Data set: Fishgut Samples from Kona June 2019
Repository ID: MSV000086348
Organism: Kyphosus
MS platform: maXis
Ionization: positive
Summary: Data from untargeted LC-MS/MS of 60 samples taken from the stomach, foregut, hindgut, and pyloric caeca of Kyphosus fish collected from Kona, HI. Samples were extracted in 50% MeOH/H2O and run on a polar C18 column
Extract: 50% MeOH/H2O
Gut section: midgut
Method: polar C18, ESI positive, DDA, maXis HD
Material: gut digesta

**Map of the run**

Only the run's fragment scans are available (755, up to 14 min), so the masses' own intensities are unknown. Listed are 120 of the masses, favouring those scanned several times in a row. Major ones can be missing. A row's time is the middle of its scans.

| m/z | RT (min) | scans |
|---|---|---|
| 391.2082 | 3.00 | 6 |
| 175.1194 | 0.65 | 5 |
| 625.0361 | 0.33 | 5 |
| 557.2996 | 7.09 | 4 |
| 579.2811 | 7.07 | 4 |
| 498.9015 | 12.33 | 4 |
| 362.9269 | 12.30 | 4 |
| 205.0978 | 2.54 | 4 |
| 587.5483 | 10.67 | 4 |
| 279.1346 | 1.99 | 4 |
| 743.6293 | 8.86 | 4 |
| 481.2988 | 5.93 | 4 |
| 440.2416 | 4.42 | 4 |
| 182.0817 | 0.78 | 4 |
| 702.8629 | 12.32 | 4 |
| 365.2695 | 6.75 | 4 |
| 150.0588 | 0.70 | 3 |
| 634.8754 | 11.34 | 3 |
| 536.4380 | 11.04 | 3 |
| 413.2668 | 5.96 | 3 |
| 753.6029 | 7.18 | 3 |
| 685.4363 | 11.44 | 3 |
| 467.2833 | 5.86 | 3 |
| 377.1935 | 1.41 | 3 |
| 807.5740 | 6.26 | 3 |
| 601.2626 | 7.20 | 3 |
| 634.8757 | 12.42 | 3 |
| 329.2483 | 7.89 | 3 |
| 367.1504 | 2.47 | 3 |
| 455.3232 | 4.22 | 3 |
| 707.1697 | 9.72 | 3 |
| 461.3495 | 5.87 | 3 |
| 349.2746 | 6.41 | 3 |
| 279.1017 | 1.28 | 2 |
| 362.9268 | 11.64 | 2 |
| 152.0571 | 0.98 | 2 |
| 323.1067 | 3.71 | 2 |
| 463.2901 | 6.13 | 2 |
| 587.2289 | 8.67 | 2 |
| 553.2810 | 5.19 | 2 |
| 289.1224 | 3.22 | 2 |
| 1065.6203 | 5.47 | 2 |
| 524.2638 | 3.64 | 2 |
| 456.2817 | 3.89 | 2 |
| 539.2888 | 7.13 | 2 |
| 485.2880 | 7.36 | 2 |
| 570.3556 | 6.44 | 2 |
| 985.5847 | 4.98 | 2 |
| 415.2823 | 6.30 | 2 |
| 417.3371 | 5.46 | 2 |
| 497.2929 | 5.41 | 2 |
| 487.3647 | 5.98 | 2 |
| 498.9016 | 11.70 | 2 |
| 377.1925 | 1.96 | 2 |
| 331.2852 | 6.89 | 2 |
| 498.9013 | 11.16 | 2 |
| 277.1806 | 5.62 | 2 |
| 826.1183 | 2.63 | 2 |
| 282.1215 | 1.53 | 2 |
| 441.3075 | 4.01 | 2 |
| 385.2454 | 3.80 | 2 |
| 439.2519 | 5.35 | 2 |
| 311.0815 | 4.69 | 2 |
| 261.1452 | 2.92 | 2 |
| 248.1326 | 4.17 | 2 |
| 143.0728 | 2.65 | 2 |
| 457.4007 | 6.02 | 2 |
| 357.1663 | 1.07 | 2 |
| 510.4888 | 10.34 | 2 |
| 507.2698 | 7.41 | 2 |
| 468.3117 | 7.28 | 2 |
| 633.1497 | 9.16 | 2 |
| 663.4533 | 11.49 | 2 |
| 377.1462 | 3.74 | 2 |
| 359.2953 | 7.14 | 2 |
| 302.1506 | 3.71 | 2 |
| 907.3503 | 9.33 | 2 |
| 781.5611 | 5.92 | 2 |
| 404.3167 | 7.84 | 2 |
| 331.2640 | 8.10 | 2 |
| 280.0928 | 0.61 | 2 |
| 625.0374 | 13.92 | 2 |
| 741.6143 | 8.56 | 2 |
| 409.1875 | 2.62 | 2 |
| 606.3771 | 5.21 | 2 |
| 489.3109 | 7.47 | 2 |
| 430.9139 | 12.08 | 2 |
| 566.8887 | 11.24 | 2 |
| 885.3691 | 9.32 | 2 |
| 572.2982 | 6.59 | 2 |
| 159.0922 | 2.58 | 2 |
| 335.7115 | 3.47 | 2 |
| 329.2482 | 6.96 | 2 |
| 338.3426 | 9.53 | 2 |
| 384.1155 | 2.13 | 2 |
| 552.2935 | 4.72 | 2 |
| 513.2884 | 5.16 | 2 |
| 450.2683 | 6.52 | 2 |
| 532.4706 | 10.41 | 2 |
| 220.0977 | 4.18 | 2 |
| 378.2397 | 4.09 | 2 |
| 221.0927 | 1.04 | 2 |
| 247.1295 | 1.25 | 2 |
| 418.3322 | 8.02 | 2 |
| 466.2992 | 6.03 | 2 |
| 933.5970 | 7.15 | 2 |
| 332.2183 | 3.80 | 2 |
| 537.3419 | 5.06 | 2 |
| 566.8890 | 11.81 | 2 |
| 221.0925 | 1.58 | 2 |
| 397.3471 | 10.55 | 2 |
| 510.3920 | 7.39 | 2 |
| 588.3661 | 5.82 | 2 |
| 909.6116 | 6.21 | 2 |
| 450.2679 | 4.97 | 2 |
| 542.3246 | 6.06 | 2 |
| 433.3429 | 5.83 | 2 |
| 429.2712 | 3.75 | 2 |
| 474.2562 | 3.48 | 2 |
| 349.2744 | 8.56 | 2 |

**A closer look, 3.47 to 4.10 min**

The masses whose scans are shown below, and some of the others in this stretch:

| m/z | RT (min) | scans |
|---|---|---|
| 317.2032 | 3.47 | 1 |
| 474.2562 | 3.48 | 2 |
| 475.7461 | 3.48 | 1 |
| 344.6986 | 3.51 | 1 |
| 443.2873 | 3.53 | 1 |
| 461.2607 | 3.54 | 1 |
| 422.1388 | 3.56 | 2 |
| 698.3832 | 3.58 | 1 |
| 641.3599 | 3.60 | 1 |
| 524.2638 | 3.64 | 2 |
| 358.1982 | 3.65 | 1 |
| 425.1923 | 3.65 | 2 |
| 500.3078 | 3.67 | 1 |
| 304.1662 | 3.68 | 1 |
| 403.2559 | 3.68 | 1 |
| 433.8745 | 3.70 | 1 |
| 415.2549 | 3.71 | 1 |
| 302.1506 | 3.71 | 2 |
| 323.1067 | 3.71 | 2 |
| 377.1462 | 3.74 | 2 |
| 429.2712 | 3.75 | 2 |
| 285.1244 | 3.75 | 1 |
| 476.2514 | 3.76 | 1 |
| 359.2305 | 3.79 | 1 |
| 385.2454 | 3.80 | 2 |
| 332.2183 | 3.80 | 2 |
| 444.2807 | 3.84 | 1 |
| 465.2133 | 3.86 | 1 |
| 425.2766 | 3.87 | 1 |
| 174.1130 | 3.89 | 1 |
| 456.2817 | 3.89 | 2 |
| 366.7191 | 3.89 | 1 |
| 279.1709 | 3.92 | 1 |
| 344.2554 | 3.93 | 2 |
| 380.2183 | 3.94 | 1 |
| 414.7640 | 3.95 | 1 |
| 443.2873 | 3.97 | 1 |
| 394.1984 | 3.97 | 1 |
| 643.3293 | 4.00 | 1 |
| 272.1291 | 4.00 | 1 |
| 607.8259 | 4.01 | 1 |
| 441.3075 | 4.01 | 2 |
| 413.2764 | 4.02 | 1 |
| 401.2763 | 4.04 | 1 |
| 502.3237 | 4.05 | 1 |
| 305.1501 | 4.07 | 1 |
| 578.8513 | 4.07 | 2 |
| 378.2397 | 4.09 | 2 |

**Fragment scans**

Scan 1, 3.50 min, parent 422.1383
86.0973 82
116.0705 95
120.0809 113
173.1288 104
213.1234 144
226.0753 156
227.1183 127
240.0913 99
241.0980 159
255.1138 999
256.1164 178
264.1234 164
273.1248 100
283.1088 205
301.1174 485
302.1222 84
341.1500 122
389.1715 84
Peaks explained: 283.1088 C16H15N2O3+, 255.1138 C15H15N2O2+. C19H24N3O6S+; most likely C19H23N3O6S as [M+H]+. No structure assigned. Estimated probability 0.90. Likely class: Carboxylic acids and derivatives.

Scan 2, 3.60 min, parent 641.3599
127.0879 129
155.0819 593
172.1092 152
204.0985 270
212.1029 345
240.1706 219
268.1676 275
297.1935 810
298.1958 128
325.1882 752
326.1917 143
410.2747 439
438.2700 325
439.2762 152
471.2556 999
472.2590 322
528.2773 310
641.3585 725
Small ions: 155.0819 C7H11N2O2+.

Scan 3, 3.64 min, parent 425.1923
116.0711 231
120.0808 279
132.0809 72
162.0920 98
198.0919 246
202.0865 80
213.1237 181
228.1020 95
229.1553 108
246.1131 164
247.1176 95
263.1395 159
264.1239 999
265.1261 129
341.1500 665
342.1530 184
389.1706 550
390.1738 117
C20H29N2O8+; most likely C20H28N2O8 as [M+H]+. No structure assigned. Estimated probability 0.99. Likely class: Carboxylic acids and derivatives.
Ranked candidates for C20H28N2O8 [M+H]+: O=C(CNC(Cc1ccccc1)C(=O)N1CCCC1C(=O)O)C(O)C(O)C(O)CO (in silico): 0.19; O=C(O)C1CCCN1C(=O)C(Cc1ccccc1)NCC1(O)OC(CO)C(O)C1O (in silico): 0.04; none of these: 0.77

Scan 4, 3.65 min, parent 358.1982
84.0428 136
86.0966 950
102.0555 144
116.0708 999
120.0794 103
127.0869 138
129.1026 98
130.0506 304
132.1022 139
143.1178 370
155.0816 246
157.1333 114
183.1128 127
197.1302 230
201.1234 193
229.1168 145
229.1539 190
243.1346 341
C16H28N3O6+; most likely C16H27N3O6 as [M+H]+. No structure assigned. Estimated probability 0.99.

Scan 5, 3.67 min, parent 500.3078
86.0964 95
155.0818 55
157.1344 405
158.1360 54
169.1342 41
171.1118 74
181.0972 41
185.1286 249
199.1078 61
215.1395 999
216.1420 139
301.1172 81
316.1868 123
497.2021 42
Fragments: 215.1395 C10H19N2O3+, 157.1344 C8H17N2O+. C23H42N5O7+; most likely C23H41N5O7 as [M+H]+. No structure assigned. Estimated probability 0.98. Likely class: Polypeptides.
Ranked candidates for C23H41N5O7 [M+H]+: CCC(C)C(NC(=O)C(C)N)C(=O)NC(C(=O)N1CCCC1C(=O)NC(C(=O)O)C(C)C)C(C)O (in silico): 0.05; CC(C)CC(NC(=O)C(C)N)C(=O)NC(C(=O)N1CCCC1C(=O)NC(C(=O)O)C(C)C)C(C)O (in silico): 0.05; CCC(C)C(N)C(=O)NC(C)C(=O)NC(C(=O)N1CCCC1C(=O)NC(C(=O)O)C(C)C)C(C)O (in silico): 0.04; none of these: 0.86

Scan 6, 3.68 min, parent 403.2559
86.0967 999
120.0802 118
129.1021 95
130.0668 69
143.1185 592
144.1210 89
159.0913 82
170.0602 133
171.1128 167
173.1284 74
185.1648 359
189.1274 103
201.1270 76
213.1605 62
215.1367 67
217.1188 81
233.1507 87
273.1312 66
Fragments: 185.1648 C10H21N2O+, 171.1128 C8H15N2O2+, 170.0602 C11H8NO+, 143.1185 C7H15N2O+, 120.0802 C8H10N+, 86.0967 C5H12N+. C18H35N4O6+; most likely C18H34N4O6 as [M+H]+. No structure assigned. Estimated probability 0.94.

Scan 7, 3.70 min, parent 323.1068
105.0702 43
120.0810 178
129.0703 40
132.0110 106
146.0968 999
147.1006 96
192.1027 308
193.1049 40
Formula candidates: C15H19N2O4S+ 0.58. If right, neutral C15H18N2O4S, [M+H]+. Under C15H19N2O4S+: assigned ions: 192.1027 C11H14NO2+, 146.0968 C10H12N+, 120.0810 C8H10N+.

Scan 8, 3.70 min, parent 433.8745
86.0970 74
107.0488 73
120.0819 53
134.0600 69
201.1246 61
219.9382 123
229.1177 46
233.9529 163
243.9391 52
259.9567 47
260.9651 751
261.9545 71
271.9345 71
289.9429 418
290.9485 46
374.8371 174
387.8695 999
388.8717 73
Ion formula C14H10BrClNO2S3+; adduct and structure open. Estimated probability 1.00. Likely class: Carboxylic acids and derivatives.

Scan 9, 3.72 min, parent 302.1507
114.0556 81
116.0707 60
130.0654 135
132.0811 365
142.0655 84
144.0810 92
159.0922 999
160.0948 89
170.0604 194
Diagnostic: 159.0922 tryptophan immonium. Formula C16H19N3O3, ion [M+H]+. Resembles trp-pro (NC(Cc1c[nH]c2ccccc12)C(=O)N1CCCC1C(=O)O) but not peak for peak; possibly an isomer. (Organic acids and derivatives > Carboxylic acids and derivatives)

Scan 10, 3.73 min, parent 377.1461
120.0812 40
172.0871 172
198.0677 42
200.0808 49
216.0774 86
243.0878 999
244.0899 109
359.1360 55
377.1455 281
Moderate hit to Riboflavin, Cc1cc2nc3c(O)nc(=O)nc-3n(CC(O)C(O)C(O)CO)c2cc1C; C17H20N4O6 as [M+H]+. The formula is firmer than the structure.

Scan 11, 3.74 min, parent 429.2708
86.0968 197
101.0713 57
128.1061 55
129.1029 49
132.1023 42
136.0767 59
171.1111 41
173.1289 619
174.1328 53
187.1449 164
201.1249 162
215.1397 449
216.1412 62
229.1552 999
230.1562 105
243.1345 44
C20H37N4O6+; most likely C20H36N4O6 as [M+H]+. No structure assigned. Estimated probability 0.96.
Ranked candidates for C20H36N4O6 [M+H]+: CCC(C)C(NC(=O)C1CCCN1C(=O)C(NC(=O)C(N)C(C)O)C(C)C)C(=O)O (in silico): 0.07; CC(C)CC(NC(=O)C1CCCN1C(=O)C(NC(=O)C(N)C(C)O)C(C)C)C(=O)O (in silico): 0.06; none of these: 0.87

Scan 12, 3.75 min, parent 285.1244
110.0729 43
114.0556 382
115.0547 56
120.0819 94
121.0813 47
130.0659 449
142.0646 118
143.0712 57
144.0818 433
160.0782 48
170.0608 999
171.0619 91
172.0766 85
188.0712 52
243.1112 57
Comes out with scan 9, and the two masses fit one molecule, C16H19N3O3, as [M+H]+ there and [M+H-NH3]+ here. The ion is then C16H17N2O3+.

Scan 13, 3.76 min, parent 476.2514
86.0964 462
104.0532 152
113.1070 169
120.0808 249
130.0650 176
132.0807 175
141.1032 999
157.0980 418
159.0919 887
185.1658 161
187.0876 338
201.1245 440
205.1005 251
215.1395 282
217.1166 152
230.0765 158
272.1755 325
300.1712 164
Tentative composition C23H34N5O6+. Estimated probability 0.54.

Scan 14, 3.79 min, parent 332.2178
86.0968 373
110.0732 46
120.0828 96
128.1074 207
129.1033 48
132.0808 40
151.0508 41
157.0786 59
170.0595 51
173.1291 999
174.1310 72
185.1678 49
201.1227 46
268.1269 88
C15H30N3O5+; most likely C15H29N3O5 as [M+H]+. No structure assigned. Estimated probability 0.93. Likely class: Carboxylic acids and derivatives.
Ranked candidates for C15H29N3O5 [M+H]+: Ser-Ile-Ile, CCC(C)C(NC(=O)C(NC(=O)C(N)CO)C(C)CC)C(=O)O: 0.16; Ser-Ile-Leu, CCC(C)C(NC(=O)C(N)CO)C(=O)NC(CC(C)C)C(=O)O: 0.10; Ser-Leu-Leu, CC(C)CC(NC(=O)C(CC(C)C)NC(=O)C(N)CO)C(=O)O: 0.04; Ser-Leu-Ile, CCC(C)C(NC(=O)C(CC(C)C)NC(=O)C(N)CO)C(=O)O: 0.04; none of these: 0.66

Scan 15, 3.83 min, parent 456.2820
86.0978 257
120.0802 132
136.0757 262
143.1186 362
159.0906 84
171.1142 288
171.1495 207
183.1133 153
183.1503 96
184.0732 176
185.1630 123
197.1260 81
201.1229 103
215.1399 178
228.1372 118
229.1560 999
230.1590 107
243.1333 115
C21H38N5O6+; most likely C21H37N5O6 as [M+H]+. No structure assigned. This scan alone may not settle the call. Estimated probability 0.92.
Ranked candidates for C21H37N5O6 [M+H]+: CC(C)CC(NC(=O)C(N)CC(N)=O)C(=O)NC(CC(C)C)C(=O)N1CCCC1C(=O)O (in silico): 0.05; CCC(C)C(NC(=O)C(N)CC(N)=O)C(=O)NC(CC(C)C)C(=O)N1CCCC1C(=O)O (in silico): 0.04; CCC(C)C(NC(=O)C(CC(C)C)NC(=O)C(N)CC(N)=O)C(=O)N1CCCC1C(=O)O (in silico): 0.03; none of these: 0.88

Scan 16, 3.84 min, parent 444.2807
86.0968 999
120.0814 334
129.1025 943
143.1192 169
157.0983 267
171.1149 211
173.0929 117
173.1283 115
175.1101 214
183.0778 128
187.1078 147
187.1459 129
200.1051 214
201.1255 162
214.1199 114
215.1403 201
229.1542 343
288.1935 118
C20H38N5O6+; most likely C20H37N5O6 as [M+H]+. No structure assigned. This scan alone may not settle the call. Estimated probability 0.71.

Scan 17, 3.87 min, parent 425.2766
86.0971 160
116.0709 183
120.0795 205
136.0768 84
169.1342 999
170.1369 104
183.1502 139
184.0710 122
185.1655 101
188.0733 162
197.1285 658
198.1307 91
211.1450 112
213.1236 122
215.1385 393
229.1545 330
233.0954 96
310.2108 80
Fragments: 229.1545 C11H21N2O3+, 197.1285 C10H17N2O2+, 183.1502 C10H19N2O+, 169.1342 C9H17N2O+, 116.0709 C5H10NO2+, 86.0971 C5H12N+. C21H37N4O5+; most likely C21H36N4O5 as [M+H]+. No structure assigned. Estimated probability 0.96.
Ranked candidates for C21H36N4O5 [M+H]+: CC(C)CC(NC(=O)C(NC(=O)C1CCCN1)C(C)C)C(=O)N1CCCC1C(=O)O (in silico): 0.07; CCC(C)C(NC(=O)C(NC(=O)C1CCCN1)C(C)C)C(=O)N1CCCC1C(=O)O (in silico): 0.05; none of these: 0.88

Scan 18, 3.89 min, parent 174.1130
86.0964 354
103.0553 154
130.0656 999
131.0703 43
C8H16NO3+; most likely C8H15NO3 as [M+H]+. No structure assigned. Much of the strong signal is not assigned to this ion.

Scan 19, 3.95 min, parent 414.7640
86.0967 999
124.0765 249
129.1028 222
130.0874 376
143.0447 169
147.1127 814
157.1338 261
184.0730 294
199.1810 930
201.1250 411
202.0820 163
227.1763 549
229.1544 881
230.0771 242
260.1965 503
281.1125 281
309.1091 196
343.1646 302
Small ions: 147.1127 C6H15N2O2+, 130.0874 C6H12NO2+, 129.1028 C6H13N2O+, 124.0765 C7H10NO+, 86.0967 C5H12N+.

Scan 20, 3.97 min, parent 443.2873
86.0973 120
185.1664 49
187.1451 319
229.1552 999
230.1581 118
Assigned product ions: 229.1552 C11H21N2O3+, 187.1451 C9H19N2O2+. C21H39N4O6+; most likely C21H38N4O6 as [M+H]+. No structure assigned. Estimated probability 0.97.

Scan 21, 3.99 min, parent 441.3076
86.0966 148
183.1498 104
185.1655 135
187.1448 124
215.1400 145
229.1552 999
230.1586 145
C22H41N4O5+; most likely C22H40N4O5 as [M+H]+. No structure assigned. Estimated probability 0.98.

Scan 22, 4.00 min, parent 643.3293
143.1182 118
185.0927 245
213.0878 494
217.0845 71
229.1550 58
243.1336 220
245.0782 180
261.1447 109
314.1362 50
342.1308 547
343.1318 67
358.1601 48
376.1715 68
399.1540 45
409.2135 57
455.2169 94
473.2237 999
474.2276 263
C28H47N6O11+; most likely C28H46N6O11 as [M+H]+. No structure assigned. Estimated probability 0.99. Likely class: Polypeptides.

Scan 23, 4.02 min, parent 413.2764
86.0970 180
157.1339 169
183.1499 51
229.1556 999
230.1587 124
C20H37N4O5+; most likely C20H36N4O5 as [M+H]+. No structure assigned. Estimated probability 0.95. Likely class: Polypeptides.

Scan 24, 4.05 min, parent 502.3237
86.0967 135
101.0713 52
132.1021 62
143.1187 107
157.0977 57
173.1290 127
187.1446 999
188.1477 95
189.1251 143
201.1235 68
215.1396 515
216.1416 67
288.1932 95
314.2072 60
Assigned ions: 215.1396 C10H19N2O3+, 187.1446 C9H19N2O2+, 173.1290 C8H17N2O2+, 86.0967 C5H12N+. C23H44N5O7+; most likely C23H43N5O7 as [M+H]+. No structure assigned. Estimated probability 0.94.

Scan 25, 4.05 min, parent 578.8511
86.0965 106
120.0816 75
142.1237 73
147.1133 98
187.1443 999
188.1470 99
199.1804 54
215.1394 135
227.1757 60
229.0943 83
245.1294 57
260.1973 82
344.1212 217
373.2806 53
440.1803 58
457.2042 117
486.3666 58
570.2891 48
Small ions: 147.1133 C6H15N2O2+, 142.1237 C8H16NO+, 120.0816 C8H10N+, 86.0965 C5H12N+.

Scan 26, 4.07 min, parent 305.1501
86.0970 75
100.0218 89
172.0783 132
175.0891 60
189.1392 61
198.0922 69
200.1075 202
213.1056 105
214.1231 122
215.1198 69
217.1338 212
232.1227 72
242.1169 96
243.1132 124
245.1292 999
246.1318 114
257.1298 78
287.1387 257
C16H21N2O4+; most likely C16H20N2O4 as [M+H]+. No structure assigned. Estimated probability 0.94. Likely class: Pyrrolines.
Ranked candidates for C16H20N2O4 [M+H]+: CCC1=C(C=C2NC(=O)C(CCC(=O)O)=C2C)NC(=O)C1C: 0.20; CCC1C(=O)NC(C=C2NC(=O)C(CCC(=O)O)=C2C)=C1C: 0.17; none of these: 0.63

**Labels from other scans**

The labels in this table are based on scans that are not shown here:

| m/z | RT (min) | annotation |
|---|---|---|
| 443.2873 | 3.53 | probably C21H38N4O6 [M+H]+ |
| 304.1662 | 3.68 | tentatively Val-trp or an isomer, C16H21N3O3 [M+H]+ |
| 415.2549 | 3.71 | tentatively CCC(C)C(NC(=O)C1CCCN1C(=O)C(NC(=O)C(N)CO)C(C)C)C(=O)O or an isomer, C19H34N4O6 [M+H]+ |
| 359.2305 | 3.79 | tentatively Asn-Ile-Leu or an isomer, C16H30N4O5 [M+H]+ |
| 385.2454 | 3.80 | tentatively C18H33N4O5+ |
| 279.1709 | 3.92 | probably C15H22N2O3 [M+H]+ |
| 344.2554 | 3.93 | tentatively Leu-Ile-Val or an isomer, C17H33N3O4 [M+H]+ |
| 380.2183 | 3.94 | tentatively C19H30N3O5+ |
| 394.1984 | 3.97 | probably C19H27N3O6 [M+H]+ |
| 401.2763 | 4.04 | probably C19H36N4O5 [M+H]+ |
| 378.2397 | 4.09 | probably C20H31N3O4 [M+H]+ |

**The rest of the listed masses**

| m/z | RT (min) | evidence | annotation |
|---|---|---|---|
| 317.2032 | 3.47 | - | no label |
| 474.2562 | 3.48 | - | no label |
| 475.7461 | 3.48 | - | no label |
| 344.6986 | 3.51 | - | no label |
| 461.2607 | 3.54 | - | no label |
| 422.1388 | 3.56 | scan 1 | probably C19H23N3O6S [M+H]+ |
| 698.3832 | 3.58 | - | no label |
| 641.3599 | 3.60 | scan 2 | no label |
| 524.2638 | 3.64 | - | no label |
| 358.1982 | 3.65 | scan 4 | probably C16H27N3O6 [M+H]+ |
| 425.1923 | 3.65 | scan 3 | probably C20H28N2O8 [M+H]+ |
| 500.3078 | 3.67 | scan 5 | probably C23H41N5O7 [M+H]+ |
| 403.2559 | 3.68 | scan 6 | probably C18H34N4O6 [M+H]+ |
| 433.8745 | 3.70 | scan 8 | C14H10BrClNO2S3+ |
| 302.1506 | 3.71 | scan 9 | tentatively trp-pro or an isomer, C16H19N3O3 [M+H]+ |
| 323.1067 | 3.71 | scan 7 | no label |
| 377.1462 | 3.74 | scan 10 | tentatively Riboflavin or an isomer, C17H20N4O6 [M+H]+ |
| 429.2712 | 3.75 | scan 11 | probably C20H36N4O6 [M+H]+ |
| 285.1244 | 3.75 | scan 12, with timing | probably [M+H-NH3]+ of the molecule that gives 302.1506 (tentatively trp-pro or an isomer) |
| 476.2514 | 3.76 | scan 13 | tentatively C23H34N5O6+ |
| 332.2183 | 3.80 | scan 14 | probably C15H29N3O5 [M+H]+ |
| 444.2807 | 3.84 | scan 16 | probably C20H37N5O6 [M+H]+ |
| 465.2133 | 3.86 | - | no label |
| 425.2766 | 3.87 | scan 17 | probably C21H36N4O5 [M+H]+ |
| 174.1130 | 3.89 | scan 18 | probably C8H15NO3 [M+H]+ (the spectrum may be mixed) |
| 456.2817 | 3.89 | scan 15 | probably C21H37N5O6 [M+H]+ |
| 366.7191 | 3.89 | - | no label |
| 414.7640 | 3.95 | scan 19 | no label |
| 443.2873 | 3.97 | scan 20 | probably C21H38N4O6 [M+H]+ |
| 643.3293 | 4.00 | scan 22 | probably C28H46N6O11 [M+H]+ |
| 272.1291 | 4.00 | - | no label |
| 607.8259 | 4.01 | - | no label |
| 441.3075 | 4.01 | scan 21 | probably C22H40N4O5 [M+H]+ |
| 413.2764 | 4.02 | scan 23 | probably C20H36N4O5 [M+H]+ |
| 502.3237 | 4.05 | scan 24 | probably C23H43N5O7 [M+H]+ |
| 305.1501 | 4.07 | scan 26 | probably C16H20N2O4 [M+H]+ |
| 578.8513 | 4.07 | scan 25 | no label |

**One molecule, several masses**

- At 3.71 min, 2 masses probably come from one molecule, tentatively trp-pro or an isomer (C16H19N3O3): 302.1506 [M+H]+ and 285.1244 [M+H-NH3]+.